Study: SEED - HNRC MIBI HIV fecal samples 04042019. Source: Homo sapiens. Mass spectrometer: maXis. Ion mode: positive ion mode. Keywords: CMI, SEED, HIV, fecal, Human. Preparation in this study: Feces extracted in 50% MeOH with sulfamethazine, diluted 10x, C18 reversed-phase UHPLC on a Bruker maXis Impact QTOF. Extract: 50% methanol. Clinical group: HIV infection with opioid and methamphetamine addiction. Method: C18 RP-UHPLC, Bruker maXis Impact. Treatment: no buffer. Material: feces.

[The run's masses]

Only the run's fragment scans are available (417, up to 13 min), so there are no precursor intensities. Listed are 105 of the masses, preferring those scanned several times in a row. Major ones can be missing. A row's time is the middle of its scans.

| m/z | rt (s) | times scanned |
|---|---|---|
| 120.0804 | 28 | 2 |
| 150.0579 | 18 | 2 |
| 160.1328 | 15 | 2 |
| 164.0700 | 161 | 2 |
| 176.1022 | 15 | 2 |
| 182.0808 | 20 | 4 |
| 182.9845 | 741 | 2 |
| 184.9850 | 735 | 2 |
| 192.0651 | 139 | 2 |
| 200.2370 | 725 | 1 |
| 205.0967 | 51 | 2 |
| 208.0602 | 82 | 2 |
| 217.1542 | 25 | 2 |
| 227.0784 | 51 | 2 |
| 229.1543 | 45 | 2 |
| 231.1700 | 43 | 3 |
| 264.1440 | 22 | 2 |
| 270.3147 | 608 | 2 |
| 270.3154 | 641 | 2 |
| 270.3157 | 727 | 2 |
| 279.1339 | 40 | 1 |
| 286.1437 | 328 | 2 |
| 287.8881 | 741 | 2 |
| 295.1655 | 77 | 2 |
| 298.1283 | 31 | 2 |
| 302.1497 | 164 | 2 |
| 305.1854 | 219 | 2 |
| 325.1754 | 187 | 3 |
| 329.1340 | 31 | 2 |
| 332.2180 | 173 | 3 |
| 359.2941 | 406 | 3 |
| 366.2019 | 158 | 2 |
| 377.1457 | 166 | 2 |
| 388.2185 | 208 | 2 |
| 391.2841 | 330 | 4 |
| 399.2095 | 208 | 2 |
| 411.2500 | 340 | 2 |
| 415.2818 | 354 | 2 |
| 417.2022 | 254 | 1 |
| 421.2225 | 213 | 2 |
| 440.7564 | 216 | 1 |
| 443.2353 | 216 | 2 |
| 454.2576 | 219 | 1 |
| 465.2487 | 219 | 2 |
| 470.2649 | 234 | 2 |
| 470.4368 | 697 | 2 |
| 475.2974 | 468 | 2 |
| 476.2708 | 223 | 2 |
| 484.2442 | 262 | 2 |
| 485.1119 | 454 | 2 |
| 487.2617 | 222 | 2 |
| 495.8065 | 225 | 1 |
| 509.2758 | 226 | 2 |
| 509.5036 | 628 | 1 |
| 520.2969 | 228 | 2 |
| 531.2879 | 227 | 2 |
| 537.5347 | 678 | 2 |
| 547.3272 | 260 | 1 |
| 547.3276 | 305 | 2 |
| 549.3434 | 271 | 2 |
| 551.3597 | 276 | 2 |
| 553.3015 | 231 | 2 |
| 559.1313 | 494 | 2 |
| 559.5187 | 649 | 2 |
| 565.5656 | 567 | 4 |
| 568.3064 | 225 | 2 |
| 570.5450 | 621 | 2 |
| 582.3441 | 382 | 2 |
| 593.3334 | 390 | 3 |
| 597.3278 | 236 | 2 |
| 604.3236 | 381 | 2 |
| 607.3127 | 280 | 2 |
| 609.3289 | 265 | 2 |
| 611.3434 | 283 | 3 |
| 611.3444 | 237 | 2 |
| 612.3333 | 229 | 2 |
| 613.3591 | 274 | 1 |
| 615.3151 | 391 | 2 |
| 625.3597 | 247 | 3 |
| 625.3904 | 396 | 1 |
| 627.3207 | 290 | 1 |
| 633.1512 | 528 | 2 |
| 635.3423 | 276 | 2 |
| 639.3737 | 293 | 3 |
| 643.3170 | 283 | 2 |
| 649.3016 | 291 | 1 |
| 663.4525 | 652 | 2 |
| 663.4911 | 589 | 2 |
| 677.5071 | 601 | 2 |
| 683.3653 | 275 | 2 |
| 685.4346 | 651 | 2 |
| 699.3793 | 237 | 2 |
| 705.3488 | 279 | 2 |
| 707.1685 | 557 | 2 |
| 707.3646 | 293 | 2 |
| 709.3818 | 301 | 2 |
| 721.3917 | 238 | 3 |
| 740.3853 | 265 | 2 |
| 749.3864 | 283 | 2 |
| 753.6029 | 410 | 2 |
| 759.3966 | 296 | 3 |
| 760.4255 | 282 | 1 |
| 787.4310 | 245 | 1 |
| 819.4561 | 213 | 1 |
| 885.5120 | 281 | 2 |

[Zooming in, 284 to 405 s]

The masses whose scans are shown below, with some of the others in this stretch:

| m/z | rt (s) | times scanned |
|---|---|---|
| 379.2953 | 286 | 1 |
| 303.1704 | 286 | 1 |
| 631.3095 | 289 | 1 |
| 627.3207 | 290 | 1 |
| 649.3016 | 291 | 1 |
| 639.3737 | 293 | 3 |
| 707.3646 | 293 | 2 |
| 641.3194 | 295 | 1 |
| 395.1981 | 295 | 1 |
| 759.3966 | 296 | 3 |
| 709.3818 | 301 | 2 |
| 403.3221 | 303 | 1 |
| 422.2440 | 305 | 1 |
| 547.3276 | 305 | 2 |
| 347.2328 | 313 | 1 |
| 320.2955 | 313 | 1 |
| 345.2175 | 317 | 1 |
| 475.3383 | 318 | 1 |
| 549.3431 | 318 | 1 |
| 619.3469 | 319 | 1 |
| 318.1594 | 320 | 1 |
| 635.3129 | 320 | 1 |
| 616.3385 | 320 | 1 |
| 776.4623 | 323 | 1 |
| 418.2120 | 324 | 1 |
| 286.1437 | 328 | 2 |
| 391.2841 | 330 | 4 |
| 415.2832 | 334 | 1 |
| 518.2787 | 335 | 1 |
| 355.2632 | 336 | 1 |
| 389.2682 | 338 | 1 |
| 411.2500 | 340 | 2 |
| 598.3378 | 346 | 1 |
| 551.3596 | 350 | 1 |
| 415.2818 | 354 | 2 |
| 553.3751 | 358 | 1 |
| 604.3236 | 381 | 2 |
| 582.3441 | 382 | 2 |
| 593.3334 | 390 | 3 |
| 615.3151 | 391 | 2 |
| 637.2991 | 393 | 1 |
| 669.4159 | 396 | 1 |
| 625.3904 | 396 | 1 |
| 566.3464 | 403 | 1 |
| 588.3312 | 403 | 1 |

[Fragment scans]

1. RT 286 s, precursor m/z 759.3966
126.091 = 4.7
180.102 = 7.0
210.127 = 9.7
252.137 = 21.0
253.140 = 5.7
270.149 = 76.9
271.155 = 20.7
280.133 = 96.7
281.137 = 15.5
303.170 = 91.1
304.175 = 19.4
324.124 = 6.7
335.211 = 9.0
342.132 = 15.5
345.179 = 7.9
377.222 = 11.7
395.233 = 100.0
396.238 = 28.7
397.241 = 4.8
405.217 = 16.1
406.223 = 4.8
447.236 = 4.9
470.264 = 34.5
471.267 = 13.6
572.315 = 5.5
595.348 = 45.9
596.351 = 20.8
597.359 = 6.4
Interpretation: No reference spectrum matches. No formula scored well.

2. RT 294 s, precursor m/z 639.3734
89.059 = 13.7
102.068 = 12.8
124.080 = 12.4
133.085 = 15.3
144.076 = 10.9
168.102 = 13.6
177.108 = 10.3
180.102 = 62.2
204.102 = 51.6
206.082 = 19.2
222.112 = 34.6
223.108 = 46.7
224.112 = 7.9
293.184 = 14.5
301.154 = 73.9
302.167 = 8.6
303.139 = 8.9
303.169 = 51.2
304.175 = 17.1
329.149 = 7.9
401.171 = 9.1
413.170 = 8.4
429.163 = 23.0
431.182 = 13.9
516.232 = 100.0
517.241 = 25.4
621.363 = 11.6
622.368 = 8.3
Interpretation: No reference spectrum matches. No formula scored well. Precursor loses H2O to 621.363. Low-mass fragments fit 89.059 C4H9O2+.

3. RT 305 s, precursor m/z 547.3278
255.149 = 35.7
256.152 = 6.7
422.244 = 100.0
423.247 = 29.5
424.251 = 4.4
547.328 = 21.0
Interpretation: Ion C32H43N4O4+, likely [M+H]+ of C32H42N4O4; structure open. Confidence 0.80.
Fragment ions:
255.149: C16H19N2O+
547.328: precursor

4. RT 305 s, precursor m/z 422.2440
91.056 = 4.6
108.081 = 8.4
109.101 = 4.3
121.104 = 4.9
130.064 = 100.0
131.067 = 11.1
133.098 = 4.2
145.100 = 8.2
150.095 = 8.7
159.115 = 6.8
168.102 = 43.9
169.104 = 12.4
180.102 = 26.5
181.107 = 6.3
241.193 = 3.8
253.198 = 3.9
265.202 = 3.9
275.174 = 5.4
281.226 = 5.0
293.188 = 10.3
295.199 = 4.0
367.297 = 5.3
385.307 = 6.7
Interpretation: Ion C25H32N3O3+, likely [M+H]+ of C25H31N3O3; structure open. Confidence 0.88.
Fragment ions:
108.081: C7H10N+
109.101: C8H13+
130.064: C9H8N+
145.100: C11H13+
159.115: C12H15+
168.102: C9H14NO2+
275.174: C16H23N2O2+
281.226: C21H29+
293.188: C21H25O+

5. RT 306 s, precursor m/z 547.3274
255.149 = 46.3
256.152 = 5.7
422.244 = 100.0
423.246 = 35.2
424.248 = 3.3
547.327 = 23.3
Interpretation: Ion C32H43N4O4+, likely [M+H]+ of C32H42N4O4; structure open. Confidence 0.80.
Fragment ions:
255.149: C16H19N2O+
422.244: C25H32N3O3+

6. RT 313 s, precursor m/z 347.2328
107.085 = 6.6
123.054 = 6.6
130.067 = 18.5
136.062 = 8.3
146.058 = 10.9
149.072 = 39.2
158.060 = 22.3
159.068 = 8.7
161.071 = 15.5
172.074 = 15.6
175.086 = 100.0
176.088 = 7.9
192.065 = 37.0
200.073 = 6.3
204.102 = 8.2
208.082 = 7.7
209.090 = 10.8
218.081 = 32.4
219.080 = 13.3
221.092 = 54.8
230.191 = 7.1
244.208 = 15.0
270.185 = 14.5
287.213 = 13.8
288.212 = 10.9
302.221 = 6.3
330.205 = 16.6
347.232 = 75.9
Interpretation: Ion C20H31N2O3+, likely [M+H]+ of C20H30N2O3; structure open. Confidence 0.89.
Fragment ions:
107.085: C8H11+
123.054: C6H7N2O+
158.060: C10H8NO+
161.071: C9H9N2O+
175.086: C10H11N2O+
192.065: C10H10NO3+
209.090: C10H13N2O3+
218.081: C12H12NO3+
221.092: C11H13N2O3+
230.191: C16H24N+
270.185: C18H24NO+ loss of C2H7NO2
330.205: C20H28NO3+ loss of NH3
347.232: precursor

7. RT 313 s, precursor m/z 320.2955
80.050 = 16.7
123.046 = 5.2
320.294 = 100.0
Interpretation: Ion formula probably C21H38NO+. Confidence 0.72.
Fragment ions:
80.050: C5H6N+
320.294: precursor

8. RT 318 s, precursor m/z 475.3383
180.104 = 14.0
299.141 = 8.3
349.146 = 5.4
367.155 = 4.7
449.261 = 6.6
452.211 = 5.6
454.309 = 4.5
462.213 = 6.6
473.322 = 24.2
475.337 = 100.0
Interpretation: Ion formula probably C27H48NaO5+. Another ion of the same compound would help confirm this.

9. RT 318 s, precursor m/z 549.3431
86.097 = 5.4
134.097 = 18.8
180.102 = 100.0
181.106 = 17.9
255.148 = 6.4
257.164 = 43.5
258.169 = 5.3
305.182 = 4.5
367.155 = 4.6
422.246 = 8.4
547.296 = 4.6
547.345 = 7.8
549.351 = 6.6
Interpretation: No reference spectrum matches. No formula scored well. Low-mass fragments fit 134.097 C9H12N+, 86.097 C5H12N+.

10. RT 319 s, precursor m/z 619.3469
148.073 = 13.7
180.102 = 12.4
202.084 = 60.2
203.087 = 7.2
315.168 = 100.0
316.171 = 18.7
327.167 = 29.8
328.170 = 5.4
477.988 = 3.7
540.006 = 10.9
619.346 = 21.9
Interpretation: Likely Stercobilinogen, CCC1C(=O)NC(Cc2[nH]c(Cc3[nH]c(CC4NC(=O)C(C)C4CC)c(C)c3CCC(=O)O)c(CCC(=O)O)c2C)C1C (C33H48N4O6, [M+Na]+). Confidence 0.71.
Fragment ions:
148.073: C7H11NNaO+
202.084: C10H13NNaO2+
619.346: precursor
Candidates for C33H48N4O6 [M+Na]+, with the chance of each:
Stercobilinogen, CCC1C(=O)NC(Cc2[nH]c(Cc3[nH]c(CC4NC(=O)C(C)C4CC)c(C)c3CCC(=O)O)c(CCC(=O)O)c2C)C1C 71%
other 29%

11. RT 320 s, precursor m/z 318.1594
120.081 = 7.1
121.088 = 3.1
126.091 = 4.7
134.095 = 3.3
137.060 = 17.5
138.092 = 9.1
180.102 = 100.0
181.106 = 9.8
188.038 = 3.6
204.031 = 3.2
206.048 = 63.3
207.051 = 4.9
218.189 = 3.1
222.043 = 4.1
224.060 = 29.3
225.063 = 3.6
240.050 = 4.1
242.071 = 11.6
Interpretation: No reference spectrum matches. No formula scored well. Low-mass fragments fit 138.092 C8H12NO+, 137.060 C8H9O2+, 120.081 C8H10N+.

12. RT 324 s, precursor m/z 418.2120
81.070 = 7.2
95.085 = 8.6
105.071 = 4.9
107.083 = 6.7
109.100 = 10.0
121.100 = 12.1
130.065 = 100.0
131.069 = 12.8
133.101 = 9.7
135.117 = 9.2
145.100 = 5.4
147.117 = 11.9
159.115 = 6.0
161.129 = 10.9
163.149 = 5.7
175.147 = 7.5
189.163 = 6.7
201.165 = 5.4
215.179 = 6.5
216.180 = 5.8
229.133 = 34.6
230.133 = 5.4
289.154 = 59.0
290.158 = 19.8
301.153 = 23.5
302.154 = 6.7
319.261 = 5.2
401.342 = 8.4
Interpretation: Ion C25H28N3O3+, likely [M+H]+ of C25H27N3O3; structure open. Confidence 0.83.
Fragment ions:
81.070: C6H9+
95.085: C7H11+
109.100: C8H13+
121.100: C9H13+
130.065: C9H8N+
133.101: C10H13+
135.117: C10H15+
145.100: C11H13+
161.129: C7H17N2O2+
175.147: C13H19+
189.163: C14H21+
215.179: C16H23+
229.133: C14H17N2O+
289.154: C16H21N2O3+
301.153: C17H21N2O3+

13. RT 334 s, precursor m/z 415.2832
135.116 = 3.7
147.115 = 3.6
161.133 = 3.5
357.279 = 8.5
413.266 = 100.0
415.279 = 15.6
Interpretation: Ion formula C24H40NaO4+; adduct and structure open.

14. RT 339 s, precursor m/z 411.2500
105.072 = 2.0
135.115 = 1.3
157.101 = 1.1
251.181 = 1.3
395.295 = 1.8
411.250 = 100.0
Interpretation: Ion C24H36NaO4+, likely [M+Na]+ of C24H36O4; structure open.

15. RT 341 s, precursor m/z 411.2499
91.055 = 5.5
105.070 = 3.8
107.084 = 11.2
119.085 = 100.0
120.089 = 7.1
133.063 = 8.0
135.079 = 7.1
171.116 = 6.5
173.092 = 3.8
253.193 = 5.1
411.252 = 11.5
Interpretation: [M+Na]+ of C24H36O4; best candidate, uncertain: 3,12-Diketocholanic acid, CC(CCC(=O)O)C1CCC2C3CCC4CC(=O)CCC4(C)C3CC(=O)C12C. This scan alone may not settle the call. Confidence 0.52.
Fragment ions:
91.055: C7H7+
107.084: C8H11+
119.085: C9H11+
133.063: C7H10NaO+
171.116: C13H15+
253.193: C19H25+
411.252: precursor
Candidates for C24H36O4 [M+Na]+, with the chance of each:
3,12-Diketocholanic acid, CC(CCC(=O)O)C1CCC2C3CCC4CC(=O)CCC4(C)C3CC(=O)C12C 52%
3,7-Diketocholanic acid, CC(CCC(=O)O)C1CCC2C3C(=O)CC4CC(=O)CCC4(C)C3CCC12C 9%
3,6-Diketocholanic acid, CC(CCC(=O)O)C1CCC2C3CC(=O)C4CC(=O)CCC4(C)C3CCC12C 7%
other 32%

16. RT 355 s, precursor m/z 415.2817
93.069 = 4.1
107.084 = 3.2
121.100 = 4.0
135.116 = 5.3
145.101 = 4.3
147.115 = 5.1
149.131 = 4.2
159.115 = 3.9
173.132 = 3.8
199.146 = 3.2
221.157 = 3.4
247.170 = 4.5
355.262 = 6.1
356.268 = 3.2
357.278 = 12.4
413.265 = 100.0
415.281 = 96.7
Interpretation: Ion formula C24H40NaO4+; adduct and structure open.

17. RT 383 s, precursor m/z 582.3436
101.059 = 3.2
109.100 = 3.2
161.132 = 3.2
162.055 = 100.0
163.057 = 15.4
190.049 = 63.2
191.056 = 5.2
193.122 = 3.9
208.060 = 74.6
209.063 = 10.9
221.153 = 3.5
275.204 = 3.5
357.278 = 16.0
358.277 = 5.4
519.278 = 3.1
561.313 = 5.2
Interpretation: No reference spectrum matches. Candidate ion formulas, none certain: C31H52NO7S+ 0.32.

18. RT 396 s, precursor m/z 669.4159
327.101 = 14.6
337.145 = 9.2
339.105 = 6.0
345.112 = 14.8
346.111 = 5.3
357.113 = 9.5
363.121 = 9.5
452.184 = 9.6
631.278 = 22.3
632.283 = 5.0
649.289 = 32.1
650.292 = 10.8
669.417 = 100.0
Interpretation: Ion formula C34H62NaO11+; adduct and structure open. Another ion of the same compound would help confirm this.

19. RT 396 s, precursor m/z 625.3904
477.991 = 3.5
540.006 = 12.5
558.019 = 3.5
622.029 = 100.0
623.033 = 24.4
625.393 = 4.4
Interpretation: Ion formula C32H58NaO10+; adduct and structure open. Another ion of the same compound would help confirm this. Much of the strong signal is not assigned to this ion.

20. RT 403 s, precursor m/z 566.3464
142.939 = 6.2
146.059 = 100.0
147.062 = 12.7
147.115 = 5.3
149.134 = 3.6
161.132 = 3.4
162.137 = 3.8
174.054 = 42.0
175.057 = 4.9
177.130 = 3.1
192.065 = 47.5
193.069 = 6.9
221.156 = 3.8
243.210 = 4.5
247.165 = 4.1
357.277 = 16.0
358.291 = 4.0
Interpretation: Ion C34H48NO6+, likely [M+H]+ of C34H47NO6; structure open. Confidence 0.90.
Fragment ions:
146.059: C9H8NO+
174.054: C10H8NO2+
192.065: C10H10NO3+
243.210: C18H27+
357.277: C24H37O2+
Candidates for C34H47NO6 [M+H]+, with the chance of each:
CC(CCC(=O)O)C1CCC2C3C(O)CC4CC(OC(=O)CC5C(=O)Nc6ccccc65)CCC4(C)C3CCC12C (in silico) 17%
CC(CCC(=O)O)C1CCC2C3CC(O)C4CC(OC(=O)CC5C(=O)Nc6ccccc65)CCC4(C)C3CCC12C (in silico) 5%
other 78%

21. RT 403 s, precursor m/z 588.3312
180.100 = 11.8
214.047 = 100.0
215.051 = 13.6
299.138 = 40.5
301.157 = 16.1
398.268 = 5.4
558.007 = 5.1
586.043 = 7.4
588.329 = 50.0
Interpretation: Comes out with scan 20, and together they fit one molecule, C34H47NO6, as [M+H]+ there and [M+Na]+ here. That would make the ion C34H47NNaO6+.
Fragment ions:
214.047: C10H9NNaO3+
299.138: C20H20NaO+
398.268: C25H36NO3+
588.329: precursor

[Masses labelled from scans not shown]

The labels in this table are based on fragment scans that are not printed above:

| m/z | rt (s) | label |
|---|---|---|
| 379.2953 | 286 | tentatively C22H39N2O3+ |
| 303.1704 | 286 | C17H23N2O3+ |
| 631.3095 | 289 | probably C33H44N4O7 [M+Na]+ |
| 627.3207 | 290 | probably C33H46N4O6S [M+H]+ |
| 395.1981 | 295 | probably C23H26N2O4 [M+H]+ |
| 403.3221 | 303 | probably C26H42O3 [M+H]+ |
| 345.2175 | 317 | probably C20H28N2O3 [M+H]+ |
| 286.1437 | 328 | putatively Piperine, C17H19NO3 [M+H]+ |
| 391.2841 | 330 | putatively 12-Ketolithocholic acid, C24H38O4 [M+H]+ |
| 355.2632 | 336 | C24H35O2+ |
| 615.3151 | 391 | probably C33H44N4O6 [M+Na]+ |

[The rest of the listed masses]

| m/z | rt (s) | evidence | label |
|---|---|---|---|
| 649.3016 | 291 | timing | probably [M+Na]+ of the molecule that gives 627.3207 (C33H46N4O6S) |
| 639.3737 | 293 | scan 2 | unassigned |
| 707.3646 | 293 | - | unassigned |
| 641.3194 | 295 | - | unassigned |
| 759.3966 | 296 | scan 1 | unassigned |
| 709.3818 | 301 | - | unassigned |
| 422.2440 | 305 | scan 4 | probably C25H31N3O3 [M+H]+ |
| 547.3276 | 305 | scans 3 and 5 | probably C32H42N4O4 [M+H]+ |
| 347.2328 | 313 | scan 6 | probably C20H30N2O3 [M+H]+ |
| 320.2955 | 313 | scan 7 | tentatively C21H38NO+ |
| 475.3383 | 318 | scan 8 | tentatively C27H48NaO5+ |
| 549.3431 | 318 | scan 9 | unassigned |
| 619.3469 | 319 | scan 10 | likely Stercobilinogen, C33H48N4O6 [M+Na]+ |
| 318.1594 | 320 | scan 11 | unassigned |
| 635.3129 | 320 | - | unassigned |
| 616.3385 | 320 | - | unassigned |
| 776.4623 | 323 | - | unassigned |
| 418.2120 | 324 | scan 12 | probably C25H27N3O3 [M+H]+ |
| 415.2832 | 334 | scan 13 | probably C24H40NaO4+ |
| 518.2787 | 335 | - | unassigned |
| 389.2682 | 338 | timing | probably [M+H]+ of the molecule that gives 411.2500 (tentatively 3,12-Diketocholanic acid) |
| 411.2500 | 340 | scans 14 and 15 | tentatively 3,12-Diketocholanic acid, C24H36O4 [M+Na]+ |
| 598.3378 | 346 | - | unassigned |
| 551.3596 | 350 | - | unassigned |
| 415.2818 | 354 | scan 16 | probably C24H40NaO4+ |
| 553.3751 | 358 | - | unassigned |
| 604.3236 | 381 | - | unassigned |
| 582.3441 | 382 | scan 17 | unassigned |
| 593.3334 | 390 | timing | probably [M+H]+ of the molecule that gives 615.3151 (C33H44N4O6) |
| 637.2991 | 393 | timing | probably [M+2Na-H]+ of the molecule that gives 615.3151 (C33H44N4O6) |
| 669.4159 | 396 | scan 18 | probably C34H62NaO11+ |
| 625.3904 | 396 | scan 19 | probably C32H58NaO10+ (the spectrum may be mixed) |
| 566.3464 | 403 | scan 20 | probably C34H47NO6 [M+H]+ |
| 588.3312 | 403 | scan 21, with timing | probably [M+Na]+ of the molecule that gives 566.3464 (C34H47NO6) |

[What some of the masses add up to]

- At 290 s, 2 masses probably come from one molecule, C33H46N4O6S: 627.3207 [M+H]+ and 649.3016 [M+Na]+.
- At 340 s, 2 masses probably come from one molecule, tentatively 3,12-Diketocholanic acid (C24H36O4): 411.2500 [M+Na]+ and 389.2682 [M+H]+.
- At 391 s, 3 masses probably come from one molecule, C33H44N4O6: 615.3151 [M+Na]+, 593.3334 [M+H]+ and 637.2991 [M+2Na-H]+.
- At 403 s, 2 masses probably come from one molecule, C34H47NO6: 566.3464 [M+H]+ and 588.3312 [M+Na]+.